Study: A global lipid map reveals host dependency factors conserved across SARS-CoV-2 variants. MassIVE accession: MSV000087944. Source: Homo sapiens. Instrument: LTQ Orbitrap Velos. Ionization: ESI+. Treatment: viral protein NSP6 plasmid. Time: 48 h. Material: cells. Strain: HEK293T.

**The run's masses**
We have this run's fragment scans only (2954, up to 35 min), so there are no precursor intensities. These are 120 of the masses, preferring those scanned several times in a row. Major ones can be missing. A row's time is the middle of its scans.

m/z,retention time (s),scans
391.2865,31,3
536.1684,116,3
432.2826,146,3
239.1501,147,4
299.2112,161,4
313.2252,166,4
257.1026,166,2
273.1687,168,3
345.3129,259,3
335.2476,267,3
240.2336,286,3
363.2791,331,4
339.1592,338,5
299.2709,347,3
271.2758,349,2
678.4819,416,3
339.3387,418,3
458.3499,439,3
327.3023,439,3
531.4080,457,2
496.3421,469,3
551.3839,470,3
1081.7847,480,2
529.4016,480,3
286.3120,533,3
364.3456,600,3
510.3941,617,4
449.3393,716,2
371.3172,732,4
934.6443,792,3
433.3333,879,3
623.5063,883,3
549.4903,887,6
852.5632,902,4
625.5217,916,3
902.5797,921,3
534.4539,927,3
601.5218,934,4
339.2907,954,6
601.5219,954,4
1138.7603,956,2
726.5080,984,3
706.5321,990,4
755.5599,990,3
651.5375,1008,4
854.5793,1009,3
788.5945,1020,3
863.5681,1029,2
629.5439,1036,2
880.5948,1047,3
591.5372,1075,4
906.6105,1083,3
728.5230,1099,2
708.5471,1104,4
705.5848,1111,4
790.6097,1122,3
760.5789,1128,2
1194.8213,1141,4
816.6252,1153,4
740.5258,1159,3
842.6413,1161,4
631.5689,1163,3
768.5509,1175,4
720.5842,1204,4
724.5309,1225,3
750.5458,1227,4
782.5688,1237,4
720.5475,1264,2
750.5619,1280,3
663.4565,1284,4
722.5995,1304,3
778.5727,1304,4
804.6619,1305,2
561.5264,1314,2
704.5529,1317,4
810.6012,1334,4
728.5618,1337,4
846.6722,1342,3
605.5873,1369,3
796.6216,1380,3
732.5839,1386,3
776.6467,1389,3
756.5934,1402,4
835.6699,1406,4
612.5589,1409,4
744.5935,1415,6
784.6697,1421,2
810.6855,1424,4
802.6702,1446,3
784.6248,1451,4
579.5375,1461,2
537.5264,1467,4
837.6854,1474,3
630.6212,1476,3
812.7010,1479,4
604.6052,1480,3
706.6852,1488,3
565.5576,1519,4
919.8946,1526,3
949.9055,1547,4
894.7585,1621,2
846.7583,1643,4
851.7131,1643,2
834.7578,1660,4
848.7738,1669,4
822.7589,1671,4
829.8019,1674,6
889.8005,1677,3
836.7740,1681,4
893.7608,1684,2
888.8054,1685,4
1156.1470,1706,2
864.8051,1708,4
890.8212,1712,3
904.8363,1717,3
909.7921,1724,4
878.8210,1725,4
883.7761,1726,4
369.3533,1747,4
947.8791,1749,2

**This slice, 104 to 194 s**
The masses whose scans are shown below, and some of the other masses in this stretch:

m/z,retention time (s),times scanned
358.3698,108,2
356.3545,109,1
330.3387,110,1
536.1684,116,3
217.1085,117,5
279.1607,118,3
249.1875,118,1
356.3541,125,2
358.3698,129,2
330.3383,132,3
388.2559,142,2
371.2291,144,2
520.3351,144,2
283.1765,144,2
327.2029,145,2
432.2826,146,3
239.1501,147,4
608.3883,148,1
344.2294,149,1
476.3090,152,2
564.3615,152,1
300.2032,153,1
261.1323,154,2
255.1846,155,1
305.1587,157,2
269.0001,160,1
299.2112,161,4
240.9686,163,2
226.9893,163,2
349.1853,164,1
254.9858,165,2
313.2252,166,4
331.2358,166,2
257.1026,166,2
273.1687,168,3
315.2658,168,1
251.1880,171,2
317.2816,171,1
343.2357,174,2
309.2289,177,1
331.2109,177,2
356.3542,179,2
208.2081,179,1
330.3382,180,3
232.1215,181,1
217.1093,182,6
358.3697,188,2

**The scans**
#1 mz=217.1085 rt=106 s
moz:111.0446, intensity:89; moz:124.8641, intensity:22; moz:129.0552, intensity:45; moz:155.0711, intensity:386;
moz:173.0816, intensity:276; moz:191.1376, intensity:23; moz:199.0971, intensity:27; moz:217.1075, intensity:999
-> Formula candidates: C10H17O5+, score 0.80. If right, neutral C10H16O5, [M+H]+. Assuming C10H17O5+: fragments: 199.0971 C10H15O4+, 173.0816 C8H13O4+, 155.0711 C8H11O3+, 129.0552 C6H9O3+, 111.0446 C6H7O2+. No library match.

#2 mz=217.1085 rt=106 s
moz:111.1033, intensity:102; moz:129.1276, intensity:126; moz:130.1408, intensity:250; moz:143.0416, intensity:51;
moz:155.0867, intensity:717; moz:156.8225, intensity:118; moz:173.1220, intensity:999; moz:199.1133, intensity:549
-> Low-mass fragments fit 129.1276 C8H17O+. Formula: undetermined. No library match.

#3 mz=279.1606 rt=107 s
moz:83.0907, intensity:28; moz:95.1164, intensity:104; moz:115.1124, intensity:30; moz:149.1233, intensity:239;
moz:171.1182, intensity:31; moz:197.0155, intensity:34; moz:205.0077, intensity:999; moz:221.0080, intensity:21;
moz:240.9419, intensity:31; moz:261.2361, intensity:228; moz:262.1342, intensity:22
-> Tentative composition C16H23O4+. This scan alone may not settle the call. Much of the strong signal is not assigned to this ion.

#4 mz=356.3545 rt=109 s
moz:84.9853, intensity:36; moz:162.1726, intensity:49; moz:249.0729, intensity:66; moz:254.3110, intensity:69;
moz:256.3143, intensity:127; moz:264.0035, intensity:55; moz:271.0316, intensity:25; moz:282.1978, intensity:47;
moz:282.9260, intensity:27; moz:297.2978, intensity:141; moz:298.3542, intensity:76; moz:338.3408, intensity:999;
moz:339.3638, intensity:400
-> Tentative composition C22H46NO2+. This scan alone may not settle the call.

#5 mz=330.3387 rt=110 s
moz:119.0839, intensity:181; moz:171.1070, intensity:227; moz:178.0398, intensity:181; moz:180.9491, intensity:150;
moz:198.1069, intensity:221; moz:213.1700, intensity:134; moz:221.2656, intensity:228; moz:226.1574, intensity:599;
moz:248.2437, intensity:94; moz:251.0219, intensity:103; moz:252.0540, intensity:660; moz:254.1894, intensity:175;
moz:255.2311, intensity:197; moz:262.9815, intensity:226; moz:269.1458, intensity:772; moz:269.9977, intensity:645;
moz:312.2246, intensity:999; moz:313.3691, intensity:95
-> Tentative composition C20H44NO2+. This scan alone may not settle the call. Much of the strong signal is not assigned to this ion.

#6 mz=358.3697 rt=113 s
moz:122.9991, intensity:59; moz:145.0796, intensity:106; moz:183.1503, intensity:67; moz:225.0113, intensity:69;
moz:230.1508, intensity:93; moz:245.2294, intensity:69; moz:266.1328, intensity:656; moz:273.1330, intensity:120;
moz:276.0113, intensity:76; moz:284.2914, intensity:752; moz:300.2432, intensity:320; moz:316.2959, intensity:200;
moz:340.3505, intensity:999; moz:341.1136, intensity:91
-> Tentative composition C22H48NO2+. This scan alone may not settle the call. Much of the strong signal is not assigned to this ion.

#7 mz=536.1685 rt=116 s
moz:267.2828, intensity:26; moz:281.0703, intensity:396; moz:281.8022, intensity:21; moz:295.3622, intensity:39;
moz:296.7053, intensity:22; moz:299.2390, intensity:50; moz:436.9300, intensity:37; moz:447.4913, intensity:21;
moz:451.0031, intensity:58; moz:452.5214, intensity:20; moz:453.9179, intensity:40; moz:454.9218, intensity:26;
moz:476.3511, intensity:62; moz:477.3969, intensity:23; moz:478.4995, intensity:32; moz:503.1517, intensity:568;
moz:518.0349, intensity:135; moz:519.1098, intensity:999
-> Likely siloxane background ion. This scan alone may not settle the call. Estimated probability 0.93.

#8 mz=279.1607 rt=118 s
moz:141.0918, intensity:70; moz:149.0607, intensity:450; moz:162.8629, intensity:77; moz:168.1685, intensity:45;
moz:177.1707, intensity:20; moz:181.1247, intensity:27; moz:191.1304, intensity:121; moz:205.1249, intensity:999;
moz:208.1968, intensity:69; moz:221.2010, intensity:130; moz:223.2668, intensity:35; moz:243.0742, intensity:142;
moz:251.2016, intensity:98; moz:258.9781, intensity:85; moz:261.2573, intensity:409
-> Tentative composition C16H23O4+. This scan alone may not settle the call. Much of the strong signal is not assigned to this ion.

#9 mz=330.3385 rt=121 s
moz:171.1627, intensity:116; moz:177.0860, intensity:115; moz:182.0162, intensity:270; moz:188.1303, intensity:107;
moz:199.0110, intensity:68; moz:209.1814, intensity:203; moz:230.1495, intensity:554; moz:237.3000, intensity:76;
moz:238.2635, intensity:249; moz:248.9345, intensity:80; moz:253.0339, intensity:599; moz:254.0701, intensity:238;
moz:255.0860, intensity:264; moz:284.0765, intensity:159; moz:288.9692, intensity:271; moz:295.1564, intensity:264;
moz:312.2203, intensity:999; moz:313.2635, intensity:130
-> Tentative composition C20H44NO2+. This scan alone may not settle the call. Much of the strong signal is not assigned to this ion.

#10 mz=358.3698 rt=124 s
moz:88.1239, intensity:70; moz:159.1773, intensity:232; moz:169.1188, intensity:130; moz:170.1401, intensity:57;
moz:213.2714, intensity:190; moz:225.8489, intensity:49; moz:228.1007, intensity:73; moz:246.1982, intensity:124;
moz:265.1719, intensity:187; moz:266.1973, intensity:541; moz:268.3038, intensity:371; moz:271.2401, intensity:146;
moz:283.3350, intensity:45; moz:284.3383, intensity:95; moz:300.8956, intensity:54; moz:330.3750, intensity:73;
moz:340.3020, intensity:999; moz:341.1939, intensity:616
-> Tentative composition C22H48NO2+. This scan alone may not settle the call. Much of the strong signal is not assigned to this ion.

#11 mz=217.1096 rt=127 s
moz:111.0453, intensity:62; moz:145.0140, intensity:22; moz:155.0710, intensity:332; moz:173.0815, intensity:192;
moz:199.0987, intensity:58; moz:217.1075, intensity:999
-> Precursor loses H2O to 199.0987. Low-mass fragments fit 173.0815 C8H13O4+, 155.0710 C8H11O3+, 145.0140 C5H5O5+. Formula: undetermined. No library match.

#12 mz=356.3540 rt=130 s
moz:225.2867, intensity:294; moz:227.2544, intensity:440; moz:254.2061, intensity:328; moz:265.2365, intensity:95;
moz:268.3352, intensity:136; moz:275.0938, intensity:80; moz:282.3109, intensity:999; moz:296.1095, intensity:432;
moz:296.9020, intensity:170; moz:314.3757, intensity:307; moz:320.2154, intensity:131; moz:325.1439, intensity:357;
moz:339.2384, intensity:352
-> Tentative composition C22H46NO2+. This scan alone may not settle the call. Much of the strong signal is not assigned to this ion.

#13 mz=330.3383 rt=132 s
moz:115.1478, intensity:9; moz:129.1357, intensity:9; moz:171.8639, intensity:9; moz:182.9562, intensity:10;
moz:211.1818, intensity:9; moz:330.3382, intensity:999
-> Tentative composition C20H44NO2+.

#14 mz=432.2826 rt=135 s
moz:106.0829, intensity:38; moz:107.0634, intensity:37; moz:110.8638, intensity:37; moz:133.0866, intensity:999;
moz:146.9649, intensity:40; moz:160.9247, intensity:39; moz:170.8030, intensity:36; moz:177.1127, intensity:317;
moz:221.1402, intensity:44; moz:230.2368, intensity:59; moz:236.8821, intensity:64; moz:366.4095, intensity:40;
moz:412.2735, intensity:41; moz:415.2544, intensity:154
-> [M+NH4]+ of C18H38O10, probably Nonaethylene glycol, OCCOCCOCCOCCOCCOCCOCCOCCOCCO. Estimated probability 0.89. Class: Organooxygen compounds.
Structure candidates for C18H38O10 [M+NH4]+, most likely first:
  Nonaethylene glycol, OCCOCCOCCOCCOCCOCCOCCOCCOCCO, p=0.89
  none of these, p=0.11
Peak assignments:
  133.0866 = C6H13O3+
  177.1127 = C8H17O4+
  221.1402 = C10H21O5+

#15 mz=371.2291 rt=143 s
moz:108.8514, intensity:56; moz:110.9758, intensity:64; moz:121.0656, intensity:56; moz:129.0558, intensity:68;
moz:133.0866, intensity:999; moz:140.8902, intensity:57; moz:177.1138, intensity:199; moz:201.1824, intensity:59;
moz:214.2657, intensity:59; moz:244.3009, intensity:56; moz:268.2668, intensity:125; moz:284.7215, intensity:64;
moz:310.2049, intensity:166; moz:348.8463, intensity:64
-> Composition C16H35O9+; not identified further. This scan alone may not settle the call. Estimated probability 0.92.
Peak assignments:
  121.0656 = C8H9O+
  129.0558 = C6H9O3+
  133.0866 = C6H13O3+
  177.1138 = C8H17O4+

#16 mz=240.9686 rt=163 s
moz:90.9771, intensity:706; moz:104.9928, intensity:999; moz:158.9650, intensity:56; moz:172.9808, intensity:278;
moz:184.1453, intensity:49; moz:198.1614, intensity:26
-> Reads as salt cluster ion (C4H5O6Na4+). Estimated probability 0.97.

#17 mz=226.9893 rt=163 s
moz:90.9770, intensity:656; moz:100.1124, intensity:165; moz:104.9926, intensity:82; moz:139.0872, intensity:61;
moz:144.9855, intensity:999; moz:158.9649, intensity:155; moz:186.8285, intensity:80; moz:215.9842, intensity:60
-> Likely inorganic or metal-containing ion. Estimated probability 0.80.

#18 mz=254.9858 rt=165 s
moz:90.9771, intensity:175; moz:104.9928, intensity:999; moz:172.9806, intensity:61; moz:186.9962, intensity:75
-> Reads as salt cluster ion (C5H7O6Na4+). Estimated probability 0.97.

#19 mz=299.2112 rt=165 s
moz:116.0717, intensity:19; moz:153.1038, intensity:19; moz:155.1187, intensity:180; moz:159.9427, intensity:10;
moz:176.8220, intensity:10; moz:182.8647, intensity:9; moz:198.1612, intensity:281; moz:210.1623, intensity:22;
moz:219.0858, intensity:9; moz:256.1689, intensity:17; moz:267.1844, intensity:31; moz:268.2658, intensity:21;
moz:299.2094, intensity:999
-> Precursor loses CH4O to 267.1844. Low-mass fragments fit 155.1187 C8H15N2O+. Formula: undetermined. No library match.

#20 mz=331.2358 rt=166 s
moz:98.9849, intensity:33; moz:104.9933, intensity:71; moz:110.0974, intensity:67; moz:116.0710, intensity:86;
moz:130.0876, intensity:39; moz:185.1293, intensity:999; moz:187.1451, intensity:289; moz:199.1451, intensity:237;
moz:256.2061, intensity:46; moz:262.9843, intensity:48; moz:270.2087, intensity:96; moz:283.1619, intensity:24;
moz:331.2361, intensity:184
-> Low-mass fragments fit 116.0710 C5H10NO2+, 110.0974 C7H12N+. Formula candidates: C15H31N4O4+, score 0.25. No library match.

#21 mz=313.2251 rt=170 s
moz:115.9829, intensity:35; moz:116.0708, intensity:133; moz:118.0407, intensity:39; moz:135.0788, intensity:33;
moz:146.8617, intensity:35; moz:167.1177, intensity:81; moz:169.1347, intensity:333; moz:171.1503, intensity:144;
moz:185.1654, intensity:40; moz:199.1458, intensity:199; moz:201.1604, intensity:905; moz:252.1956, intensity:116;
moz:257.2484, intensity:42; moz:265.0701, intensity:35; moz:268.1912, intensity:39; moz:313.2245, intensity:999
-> Low-mass fragments fit 171.1503 C9H19N2O+, 169.1347 C9H17N2O+, 116.0708 C5H10NO2+. Formula candidates: C15H29N4O3+, score 0.15. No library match.

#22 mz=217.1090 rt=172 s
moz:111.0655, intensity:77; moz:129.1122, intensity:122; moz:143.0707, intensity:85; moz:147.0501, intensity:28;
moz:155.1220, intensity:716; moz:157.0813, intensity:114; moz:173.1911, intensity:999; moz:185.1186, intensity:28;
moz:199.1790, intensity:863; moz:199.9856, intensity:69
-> Low-mass fragments fit 143.0707 C7H11O3+. Formula: undetermined. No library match.

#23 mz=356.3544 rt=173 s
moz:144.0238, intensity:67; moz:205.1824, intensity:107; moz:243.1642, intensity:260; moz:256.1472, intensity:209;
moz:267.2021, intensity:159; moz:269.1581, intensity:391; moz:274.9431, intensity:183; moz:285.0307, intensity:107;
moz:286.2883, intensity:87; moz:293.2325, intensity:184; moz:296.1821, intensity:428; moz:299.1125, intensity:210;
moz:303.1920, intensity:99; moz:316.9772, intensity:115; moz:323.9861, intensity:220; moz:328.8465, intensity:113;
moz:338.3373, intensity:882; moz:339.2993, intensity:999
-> Tentative composition C22H46NO2+. This scan alone may not settle the call. Much of the strong signal is not assigned to this ion.

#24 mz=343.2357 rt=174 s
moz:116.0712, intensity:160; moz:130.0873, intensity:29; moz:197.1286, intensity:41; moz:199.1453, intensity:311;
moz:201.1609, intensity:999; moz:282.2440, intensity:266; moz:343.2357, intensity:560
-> Low-mass fragments fit 116.0712 C5H10NO2+. Formula candidates: C16H31N4O4+, score 0.48. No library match.

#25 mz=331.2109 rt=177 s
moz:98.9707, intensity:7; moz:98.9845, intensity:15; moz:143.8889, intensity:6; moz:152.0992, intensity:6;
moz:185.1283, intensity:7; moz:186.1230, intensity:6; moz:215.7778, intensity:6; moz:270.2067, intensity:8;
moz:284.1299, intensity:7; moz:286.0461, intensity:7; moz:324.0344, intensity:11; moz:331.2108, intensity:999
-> Composition C15H32NaO6+; not identified further. This ion alone may not settle the call.

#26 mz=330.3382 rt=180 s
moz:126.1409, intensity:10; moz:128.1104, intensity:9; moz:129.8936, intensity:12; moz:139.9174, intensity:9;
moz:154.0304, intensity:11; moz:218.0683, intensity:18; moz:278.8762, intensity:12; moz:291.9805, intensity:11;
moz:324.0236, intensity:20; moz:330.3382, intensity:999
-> Tentative composition C20H44NO2+. This scan alone may not settle the call.

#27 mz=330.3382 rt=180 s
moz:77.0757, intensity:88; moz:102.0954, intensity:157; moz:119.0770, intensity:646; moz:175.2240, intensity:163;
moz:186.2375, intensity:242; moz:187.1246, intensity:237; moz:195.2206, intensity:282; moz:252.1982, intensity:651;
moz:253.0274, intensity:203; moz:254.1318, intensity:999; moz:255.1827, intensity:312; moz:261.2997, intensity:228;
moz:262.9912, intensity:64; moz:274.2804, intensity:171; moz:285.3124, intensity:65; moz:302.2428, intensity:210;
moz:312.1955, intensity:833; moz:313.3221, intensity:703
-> Tentative composition C20H44NO2+. This scan alone may not settle the call. Much of the strong signal is not assigned to this ion.

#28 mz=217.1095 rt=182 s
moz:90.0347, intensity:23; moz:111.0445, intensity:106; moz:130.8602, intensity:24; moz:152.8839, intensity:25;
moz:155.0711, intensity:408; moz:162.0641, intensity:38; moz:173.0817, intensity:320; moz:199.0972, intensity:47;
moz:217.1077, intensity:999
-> Low-mass fragments fit 173.0817 C8H13O4+, 155.0711 C8H11O3+, 111.0445 C6H7O2+, 90.0347 C6H4N+. Formula: undetermined. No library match.

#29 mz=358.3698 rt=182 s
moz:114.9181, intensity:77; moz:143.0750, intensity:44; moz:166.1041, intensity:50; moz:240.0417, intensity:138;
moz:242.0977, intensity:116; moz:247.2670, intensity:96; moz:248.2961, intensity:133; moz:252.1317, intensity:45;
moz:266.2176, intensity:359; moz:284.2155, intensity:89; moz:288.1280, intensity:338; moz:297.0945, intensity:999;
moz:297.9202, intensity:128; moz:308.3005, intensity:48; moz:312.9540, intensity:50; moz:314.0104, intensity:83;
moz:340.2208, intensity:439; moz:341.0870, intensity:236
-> Tentative composition C22H48NO2+. This scan alone may not settle the call. Much of the strong signal is not assigned to this ion.

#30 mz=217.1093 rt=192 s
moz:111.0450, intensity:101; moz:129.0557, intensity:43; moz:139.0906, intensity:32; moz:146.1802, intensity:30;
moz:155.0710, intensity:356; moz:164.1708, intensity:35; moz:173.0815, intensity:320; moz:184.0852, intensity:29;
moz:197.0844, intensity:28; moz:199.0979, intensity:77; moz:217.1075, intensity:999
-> Precursor loses H2O to 199.0979. Low-mass fragments fit 173.0815 C8H13O4+, 155.0710 C8H11O3+, 111.0450 C6H7O2+. Formula: undetermined. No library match.

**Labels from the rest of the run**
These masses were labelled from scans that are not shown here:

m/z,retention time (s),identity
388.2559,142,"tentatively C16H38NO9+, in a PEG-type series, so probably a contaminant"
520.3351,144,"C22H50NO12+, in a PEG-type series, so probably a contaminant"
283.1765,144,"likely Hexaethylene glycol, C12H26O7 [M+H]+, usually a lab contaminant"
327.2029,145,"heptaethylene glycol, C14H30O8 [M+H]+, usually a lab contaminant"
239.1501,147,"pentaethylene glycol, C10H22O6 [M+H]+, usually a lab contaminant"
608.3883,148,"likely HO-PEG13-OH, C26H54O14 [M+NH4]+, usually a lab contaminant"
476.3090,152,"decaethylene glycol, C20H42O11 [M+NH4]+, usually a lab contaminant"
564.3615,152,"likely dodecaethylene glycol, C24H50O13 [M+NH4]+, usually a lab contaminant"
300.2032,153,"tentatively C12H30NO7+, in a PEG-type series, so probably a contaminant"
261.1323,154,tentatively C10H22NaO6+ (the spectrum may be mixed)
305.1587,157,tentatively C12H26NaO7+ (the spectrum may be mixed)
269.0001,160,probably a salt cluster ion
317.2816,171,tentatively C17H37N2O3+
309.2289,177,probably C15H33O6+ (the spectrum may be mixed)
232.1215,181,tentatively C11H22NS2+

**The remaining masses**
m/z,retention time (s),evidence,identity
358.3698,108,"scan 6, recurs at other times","tentatively C22H48NO2+ (the spectrum may be mixed) (perhaps background, or a peak's tail)"
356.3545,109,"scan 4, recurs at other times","tentatively C22H46NO2+ (perhaps background, or a peak's tail)"
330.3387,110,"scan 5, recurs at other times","tentatively C20H44NO2+ (the spectrum may be mixed) (perhaps background, or a peak's tail)"
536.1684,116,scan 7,probably a siloxane background ion
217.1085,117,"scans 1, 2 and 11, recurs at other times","unlabelled (perhaps background, or a peak's tail)"
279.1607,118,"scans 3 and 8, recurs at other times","tentatively C16H23O4+ (the spectrum may be mixed) (perhaps background, or a peak's tail)"
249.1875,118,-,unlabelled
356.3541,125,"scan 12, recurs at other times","tentatively C22H46NO2+ (the spectrum may be mixed) (perhaps background, or a peak's tail)"
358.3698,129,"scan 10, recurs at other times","tentatively C22H48NO2+ (the spectrum may be mixed) (perhaps background, or a peak's tail)"
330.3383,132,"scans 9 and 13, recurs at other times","tentatively C20H44NO2+ (the spectrum may be mixed) (perhaps background, or a peak's tail)"
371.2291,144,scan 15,probably C16H35O9+
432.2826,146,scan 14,"likely Nonaethylene glycol, C18H38O10 [M+NH4]+, usually a lab contaminant"
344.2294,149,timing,"probably [M+NH4]+ of the molecule that gives 327.2029 (heptaethylene glycol), usually a lab contaminant"
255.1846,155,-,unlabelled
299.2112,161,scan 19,unlabelled
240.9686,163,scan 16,probably a salt cluster ion
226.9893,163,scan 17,probably an inorganic or metal-containing ion
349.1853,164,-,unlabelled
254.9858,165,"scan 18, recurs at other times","probably a salt cluster ion (perhaps background, or a peak's tail)"
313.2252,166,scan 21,unlabelled
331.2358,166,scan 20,unlabelled
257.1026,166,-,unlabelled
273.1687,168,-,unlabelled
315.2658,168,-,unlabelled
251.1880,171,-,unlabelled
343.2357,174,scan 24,unlabelled
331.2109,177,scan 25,probably C15H32NaO6+
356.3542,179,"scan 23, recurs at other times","tentatively C22H46NO2+ (the spectrum may be mixed) (perhaps background, or a peak's tail)"
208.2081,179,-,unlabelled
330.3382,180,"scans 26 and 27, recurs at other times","tentatively C20H44NO2+ (perhaps background, or a peak's tail)"
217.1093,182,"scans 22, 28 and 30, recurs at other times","unlabelled (perhaps background, or a peak's tail)"
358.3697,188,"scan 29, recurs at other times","tentatively C22H48NO2+ (the spectrum may be mixed) (perhaps background, or a peak's tail)"

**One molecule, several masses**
- At 145 s, 2 masses probably come from one molecule, heptaethylene glycol (C14H30O8), usually a lab contaminant: 327.2029 [M+H]+ and 344.2294 [M+NH4]+.